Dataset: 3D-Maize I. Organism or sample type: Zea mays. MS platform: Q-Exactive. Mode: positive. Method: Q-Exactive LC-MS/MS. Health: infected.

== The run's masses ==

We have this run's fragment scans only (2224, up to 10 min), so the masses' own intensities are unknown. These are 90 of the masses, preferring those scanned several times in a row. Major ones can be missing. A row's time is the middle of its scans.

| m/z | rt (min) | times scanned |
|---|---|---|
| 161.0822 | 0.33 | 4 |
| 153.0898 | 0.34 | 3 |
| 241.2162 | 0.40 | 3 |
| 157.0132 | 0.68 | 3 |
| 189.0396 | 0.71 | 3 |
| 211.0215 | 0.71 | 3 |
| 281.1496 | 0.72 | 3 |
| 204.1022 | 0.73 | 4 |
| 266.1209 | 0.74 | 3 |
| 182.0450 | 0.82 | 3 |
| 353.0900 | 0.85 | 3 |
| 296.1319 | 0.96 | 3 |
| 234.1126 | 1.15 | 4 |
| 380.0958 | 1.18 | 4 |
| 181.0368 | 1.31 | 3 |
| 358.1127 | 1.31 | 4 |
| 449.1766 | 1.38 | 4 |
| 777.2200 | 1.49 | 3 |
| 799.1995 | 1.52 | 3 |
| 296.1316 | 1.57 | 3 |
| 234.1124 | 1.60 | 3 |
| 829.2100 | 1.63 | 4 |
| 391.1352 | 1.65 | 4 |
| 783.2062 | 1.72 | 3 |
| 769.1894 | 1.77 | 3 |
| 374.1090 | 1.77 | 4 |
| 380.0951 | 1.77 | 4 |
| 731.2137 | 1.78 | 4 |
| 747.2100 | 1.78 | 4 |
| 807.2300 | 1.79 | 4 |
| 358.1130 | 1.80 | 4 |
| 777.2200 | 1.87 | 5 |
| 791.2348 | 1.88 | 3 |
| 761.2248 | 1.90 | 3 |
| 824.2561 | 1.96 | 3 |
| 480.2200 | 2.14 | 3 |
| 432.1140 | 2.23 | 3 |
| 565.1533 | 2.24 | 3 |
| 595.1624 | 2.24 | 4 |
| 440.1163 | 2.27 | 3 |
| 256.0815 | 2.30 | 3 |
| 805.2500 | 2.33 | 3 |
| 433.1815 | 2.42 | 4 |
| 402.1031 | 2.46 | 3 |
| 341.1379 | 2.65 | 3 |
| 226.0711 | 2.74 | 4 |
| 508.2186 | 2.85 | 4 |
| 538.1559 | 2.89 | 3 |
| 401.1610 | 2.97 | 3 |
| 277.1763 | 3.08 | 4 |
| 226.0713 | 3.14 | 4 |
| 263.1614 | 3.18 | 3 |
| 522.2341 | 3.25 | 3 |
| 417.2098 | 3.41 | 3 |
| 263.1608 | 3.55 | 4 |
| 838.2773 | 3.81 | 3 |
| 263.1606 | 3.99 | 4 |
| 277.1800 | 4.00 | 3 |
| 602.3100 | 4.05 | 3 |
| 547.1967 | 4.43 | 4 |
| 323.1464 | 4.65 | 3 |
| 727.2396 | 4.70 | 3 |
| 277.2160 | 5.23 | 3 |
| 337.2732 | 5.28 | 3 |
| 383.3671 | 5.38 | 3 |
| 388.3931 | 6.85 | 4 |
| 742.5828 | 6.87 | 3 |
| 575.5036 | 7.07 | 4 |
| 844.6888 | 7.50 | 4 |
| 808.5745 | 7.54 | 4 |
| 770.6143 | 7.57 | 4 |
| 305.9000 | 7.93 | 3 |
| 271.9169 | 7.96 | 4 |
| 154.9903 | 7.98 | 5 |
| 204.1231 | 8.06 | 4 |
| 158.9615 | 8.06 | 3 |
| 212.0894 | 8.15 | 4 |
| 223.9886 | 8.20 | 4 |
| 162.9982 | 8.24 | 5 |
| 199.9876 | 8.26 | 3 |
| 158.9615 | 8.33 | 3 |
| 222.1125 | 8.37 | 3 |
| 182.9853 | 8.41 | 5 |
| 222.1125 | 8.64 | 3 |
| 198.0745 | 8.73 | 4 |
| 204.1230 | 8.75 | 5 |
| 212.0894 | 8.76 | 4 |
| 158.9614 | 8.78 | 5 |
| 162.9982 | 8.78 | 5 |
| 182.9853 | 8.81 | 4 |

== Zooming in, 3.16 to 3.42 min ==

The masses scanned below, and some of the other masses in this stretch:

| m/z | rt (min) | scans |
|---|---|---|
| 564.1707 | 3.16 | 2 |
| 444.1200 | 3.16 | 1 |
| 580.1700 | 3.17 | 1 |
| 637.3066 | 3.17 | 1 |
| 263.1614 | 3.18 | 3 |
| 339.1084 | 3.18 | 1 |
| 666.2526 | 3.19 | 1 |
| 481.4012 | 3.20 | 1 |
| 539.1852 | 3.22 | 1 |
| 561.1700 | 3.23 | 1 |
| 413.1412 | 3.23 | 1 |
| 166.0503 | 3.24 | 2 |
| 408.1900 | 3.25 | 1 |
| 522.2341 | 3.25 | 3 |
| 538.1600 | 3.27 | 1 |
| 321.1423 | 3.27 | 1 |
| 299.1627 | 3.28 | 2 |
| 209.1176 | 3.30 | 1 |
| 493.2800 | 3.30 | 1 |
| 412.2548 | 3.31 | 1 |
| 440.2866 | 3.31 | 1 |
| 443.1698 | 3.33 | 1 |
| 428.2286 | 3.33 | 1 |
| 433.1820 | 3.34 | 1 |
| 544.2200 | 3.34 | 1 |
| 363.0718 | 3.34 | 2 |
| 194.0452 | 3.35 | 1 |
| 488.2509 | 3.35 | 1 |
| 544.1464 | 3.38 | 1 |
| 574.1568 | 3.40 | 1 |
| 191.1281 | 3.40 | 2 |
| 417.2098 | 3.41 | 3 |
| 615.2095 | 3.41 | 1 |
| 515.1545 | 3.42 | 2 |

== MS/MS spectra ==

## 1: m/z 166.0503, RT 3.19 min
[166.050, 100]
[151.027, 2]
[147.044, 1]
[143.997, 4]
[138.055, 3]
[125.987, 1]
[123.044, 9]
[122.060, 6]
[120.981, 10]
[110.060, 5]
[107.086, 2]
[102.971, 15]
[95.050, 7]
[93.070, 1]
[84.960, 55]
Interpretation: Neutral losses: HNCO to 123.044, CO2 to 122.060. Ion formula C8H8NO3+; adduct and structure open. Possibly formed in the source.

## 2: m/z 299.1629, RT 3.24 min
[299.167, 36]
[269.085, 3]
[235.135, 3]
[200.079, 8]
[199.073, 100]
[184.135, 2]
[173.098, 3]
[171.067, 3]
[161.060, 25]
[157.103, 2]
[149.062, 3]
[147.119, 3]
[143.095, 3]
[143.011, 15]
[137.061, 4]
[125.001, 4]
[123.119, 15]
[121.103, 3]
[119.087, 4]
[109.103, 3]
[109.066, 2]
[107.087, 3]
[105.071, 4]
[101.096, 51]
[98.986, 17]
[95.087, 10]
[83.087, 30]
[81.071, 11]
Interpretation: [M+H]+ of C12H27O6P; probably Bis(2-butoxyethyl) hydrogen phosphate, CCCCOCCOP(=O)(O)OCCOCCCC or a near isomer. Confidence 0.73. Class: Organic phosphoric acids and derivatives. This scan alone may not settle the call.
Ranked candidates for C12H27O6P [M+H]+: 0.25 Bis(2-butoxyethyl) hydrogen phosphate, CCCCOCCOP(=O)(O)OCCOCCCC; 0.75 something else

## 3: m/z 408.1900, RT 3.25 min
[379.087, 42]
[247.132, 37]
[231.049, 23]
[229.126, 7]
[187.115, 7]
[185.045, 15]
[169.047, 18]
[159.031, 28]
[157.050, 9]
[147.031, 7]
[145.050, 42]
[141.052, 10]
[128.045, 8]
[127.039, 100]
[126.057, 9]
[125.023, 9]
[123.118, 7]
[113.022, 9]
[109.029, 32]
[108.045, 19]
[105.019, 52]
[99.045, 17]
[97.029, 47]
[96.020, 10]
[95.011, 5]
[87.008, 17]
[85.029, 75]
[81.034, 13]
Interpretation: Low-mass fragments fit 109.029 C6H5O2+, 108.045 C6H6NO+, 105.019 C3H5O4+, 97.029 C5H5O2+, 85.029 C4H5O2+.

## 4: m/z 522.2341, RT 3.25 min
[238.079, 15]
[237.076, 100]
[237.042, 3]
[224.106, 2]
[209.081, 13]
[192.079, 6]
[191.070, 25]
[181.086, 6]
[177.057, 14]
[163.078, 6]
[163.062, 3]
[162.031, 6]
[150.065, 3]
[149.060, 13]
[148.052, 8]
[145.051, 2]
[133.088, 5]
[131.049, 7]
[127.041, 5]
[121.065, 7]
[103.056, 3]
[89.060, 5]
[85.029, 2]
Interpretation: Ion C26H36NO10+, likely [M+NH4]+ of C26H32O10; structure open. This scan alone may not settle the call. Confidence 0.85.

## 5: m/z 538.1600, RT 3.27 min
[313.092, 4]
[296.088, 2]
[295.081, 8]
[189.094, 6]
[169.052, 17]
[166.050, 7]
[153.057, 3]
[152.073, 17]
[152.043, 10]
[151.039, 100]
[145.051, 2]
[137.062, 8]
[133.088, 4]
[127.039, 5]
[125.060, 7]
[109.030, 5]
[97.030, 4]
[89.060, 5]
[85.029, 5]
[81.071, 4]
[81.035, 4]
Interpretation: Low-mass fragments fit 125.060 C7H9O2+, 89.060 C4H9O2+.

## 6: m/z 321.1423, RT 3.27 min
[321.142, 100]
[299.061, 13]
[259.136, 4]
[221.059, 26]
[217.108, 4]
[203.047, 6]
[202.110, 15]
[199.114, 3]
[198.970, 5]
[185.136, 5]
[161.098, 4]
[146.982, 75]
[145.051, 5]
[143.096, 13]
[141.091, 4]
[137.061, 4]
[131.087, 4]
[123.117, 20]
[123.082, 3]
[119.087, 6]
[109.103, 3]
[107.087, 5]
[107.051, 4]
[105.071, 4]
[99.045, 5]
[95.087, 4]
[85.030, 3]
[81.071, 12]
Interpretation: Low-mass fragments fit 141.091 C8H13O2+, 123.117 C9H15+, 119.087 C9H11+, 107.087 C8H11+.

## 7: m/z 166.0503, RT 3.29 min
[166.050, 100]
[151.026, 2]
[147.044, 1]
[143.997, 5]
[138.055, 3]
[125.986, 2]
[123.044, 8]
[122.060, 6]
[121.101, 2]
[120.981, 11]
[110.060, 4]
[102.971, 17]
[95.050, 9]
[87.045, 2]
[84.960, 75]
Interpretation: Neutral losses: HNCO to 123.044. Ion formula C8H8NO3+; adduct and structure open. Possibly formed in the source. Much of the strong signal is not assigned to this ion.

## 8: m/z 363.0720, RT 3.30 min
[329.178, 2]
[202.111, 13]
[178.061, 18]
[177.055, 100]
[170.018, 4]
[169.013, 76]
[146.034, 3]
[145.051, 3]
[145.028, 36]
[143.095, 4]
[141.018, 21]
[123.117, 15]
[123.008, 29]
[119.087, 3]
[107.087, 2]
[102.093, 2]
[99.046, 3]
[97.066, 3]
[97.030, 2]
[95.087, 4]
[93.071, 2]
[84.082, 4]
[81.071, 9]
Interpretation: Ion C17H15O9+, likely [M+H]+ of C17H14O9; structure open. Confidence 0.79.

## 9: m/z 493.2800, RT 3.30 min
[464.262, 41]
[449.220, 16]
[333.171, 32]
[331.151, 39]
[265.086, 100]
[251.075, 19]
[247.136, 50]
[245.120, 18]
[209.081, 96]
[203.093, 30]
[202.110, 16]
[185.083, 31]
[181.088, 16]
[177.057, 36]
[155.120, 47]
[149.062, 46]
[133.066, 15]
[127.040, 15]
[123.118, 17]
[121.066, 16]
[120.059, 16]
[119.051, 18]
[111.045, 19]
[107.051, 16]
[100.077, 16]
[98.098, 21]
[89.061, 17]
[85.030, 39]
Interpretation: Low-mass fragments fit 123.118 C9H15+.

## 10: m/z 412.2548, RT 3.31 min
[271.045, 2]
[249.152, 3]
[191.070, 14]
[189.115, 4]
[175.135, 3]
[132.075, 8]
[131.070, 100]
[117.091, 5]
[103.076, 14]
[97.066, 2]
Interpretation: Ion C18H38NO9+, likely [M+NH4]+ of C18H34O9; structure open. Confidence 0.83.

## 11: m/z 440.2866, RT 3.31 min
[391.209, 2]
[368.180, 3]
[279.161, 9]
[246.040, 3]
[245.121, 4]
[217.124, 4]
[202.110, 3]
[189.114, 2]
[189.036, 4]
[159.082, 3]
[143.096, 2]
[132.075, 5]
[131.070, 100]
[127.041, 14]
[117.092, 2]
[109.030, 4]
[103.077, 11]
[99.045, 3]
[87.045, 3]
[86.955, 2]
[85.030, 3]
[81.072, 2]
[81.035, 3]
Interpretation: No confident match or formula.

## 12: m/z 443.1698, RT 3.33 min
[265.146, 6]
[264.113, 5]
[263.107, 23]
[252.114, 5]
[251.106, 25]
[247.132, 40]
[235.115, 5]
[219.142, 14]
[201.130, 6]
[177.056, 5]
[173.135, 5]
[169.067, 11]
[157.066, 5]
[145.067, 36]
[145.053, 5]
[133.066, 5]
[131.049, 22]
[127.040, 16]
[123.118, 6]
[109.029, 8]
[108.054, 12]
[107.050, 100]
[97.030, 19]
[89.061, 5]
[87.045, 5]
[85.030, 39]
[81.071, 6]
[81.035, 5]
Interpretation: Neutral losses: C6H12O6 to 263.107. Low-mass fragments fit 109.029 C6H5O2+, 107.050 C7H7O+.

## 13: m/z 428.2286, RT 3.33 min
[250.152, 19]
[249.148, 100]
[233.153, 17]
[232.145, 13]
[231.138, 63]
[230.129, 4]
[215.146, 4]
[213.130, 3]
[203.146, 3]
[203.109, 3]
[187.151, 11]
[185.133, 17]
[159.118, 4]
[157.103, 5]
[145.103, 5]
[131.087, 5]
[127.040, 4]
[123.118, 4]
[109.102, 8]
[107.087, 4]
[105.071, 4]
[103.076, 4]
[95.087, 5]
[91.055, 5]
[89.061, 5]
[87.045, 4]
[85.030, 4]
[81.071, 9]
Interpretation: Ion C21H34NO8+, likely [M+NH4]+ of C21H30O8; structure open. This scan alone may not settle the call. Confidence 0.76.

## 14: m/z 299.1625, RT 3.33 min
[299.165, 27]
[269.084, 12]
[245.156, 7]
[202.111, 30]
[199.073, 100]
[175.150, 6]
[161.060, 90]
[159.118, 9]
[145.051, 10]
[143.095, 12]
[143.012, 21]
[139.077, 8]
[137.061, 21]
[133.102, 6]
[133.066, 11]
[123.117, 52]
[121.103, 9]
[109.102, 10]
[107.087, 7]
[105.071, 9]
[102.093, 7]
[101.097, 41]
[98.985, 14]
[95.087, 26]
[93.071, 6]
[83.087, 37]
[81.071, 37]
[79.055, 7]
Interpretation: Tentatively Bis(2-butoxyethyl) hydrogen phosphate, CCCCOCCOP(=O)(O)OCCOCCCC or a related isomer (C12H27O6P, [M+H]+).

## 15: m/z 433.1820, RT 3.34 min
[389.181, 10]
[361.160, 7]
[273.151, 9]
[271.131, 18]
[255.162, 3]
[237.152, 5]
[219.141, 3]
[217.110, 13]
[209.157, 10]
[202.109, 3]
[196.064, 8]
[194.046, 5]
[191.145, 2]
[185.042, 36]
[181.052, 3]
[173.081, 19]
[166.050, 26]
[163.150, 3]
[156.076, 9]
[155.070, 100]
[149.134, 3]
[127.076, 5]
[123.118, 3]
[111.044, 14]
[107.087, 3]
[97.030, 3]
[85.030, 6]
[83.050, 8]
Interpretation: Neutral losses: C6H10O5 to 271.131. Best ion formula, uncertain: C21H30NaO8+. This ion alone may not settle the call. Confidence 0.60.

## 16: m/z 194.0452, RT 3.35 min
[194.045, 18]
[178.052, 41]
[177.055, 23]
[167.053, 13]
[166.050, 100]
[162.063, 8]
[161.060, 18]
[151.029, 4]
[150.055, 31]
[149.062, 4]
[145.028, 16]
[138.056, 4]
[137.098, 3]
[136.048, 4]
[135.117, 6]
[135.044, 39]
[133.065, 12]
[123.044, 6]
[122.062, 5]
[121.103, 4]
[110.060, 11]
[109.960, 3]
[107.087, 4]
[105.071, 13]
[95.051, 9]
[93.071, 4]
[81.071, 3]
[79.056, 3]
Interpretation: Neutral losses: CO to 166.050, CO2 to 150.055. Ion formula C9H8NO4+; adduct and structure open. Confidence 0.90.

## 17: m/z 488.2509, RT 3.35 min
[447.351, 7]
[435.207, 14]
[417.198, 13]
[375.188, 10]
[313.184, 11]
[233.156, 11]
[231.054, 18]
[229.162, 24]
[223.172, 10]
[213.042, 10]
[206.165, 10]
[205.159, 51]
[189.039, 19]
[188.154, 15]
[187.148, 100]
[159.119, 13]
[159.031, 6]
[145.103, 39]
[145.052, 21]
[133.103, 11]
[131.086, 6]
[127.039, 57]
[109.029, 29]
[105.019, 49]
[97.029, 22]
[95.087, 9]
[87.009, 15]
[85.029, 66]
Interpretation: Ion C23H38NO10+, likely [M+NH4]+ of C23H34O10; structure open. Confidence 0.94.

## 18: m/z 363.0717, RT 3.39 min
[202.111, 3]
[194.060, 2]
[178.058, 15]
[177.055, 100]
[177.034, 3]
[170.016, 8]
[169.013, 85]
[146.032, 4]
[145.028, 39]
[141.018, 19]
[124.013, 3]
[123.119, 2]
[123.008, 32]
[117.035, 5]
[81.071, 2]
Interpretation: Ion C17H15O9+, likely [M+H]+ of C17H14O9; structure open. Confidence 0.81.

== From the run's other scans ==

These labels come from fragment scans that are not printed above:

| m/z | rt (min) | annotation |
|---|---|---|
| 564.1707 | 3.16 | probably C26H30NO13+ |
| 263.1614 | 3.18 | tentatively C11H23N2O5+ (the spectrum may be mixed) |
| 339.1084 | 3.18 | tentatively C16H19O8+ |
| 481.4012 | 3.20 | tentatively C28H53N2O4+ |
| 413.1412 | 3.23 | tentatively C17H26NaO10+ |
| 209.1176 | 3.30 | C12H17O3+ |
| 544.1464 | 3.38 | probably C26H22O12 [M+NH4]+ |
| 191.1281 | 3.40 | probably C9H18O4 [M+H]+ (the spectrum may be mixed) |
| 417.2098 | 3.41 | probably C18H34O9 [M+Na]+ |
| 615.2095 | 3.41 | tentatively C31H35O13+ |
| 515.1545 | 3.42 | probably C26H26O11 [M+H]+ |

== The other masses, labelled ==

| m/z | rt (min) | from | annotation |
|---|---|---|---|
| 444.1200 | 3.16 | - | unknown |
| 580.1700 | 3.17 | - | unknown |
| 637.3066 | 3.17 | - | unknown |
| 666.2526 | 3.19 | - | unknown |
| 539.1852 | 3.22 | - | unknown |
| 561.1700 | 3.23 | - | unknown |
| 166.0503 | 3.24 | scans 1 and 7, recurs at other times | probably C8H8NO3+ (perhaps background, or a peak's tail) |
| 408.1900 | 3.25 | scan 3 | unknown |
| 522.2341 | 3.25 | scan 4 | probably C26H32O10 [M+NH4]+ |
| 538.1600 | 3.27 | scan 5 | unknown |
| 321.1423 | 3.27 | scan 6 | unknown |
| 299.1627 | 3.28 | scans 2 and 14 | likely Bis(2-butoxyethyl) hydrogen phosphate or an isomer, C12H27O6P [M+H]+, usually a lab contaminant |
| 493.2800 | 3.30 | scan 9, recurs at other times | unknown (perhaps background, or a peak's tail) |
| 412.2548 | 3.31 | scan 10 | probably C18H34O9 [M+NH4]+ |
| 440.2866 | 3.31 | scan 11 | unknown |
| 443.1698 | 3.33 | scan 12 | unknown |
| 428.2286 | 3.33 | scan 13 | probably C21H30O8 [M+NH4]+ |
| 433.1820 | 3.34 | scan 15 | tentatively C21H30NaO8+ |
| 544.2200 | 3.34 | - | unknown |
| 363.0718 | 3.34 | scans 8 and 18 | probably C17H14O9 [M+H]+ |
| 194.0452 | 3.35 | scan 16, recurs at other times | C9H8NO4+ (perhaps background, or a peak's tail) |
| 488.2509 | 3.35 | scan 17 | probably C23H34O10 [M+NH4]+ |
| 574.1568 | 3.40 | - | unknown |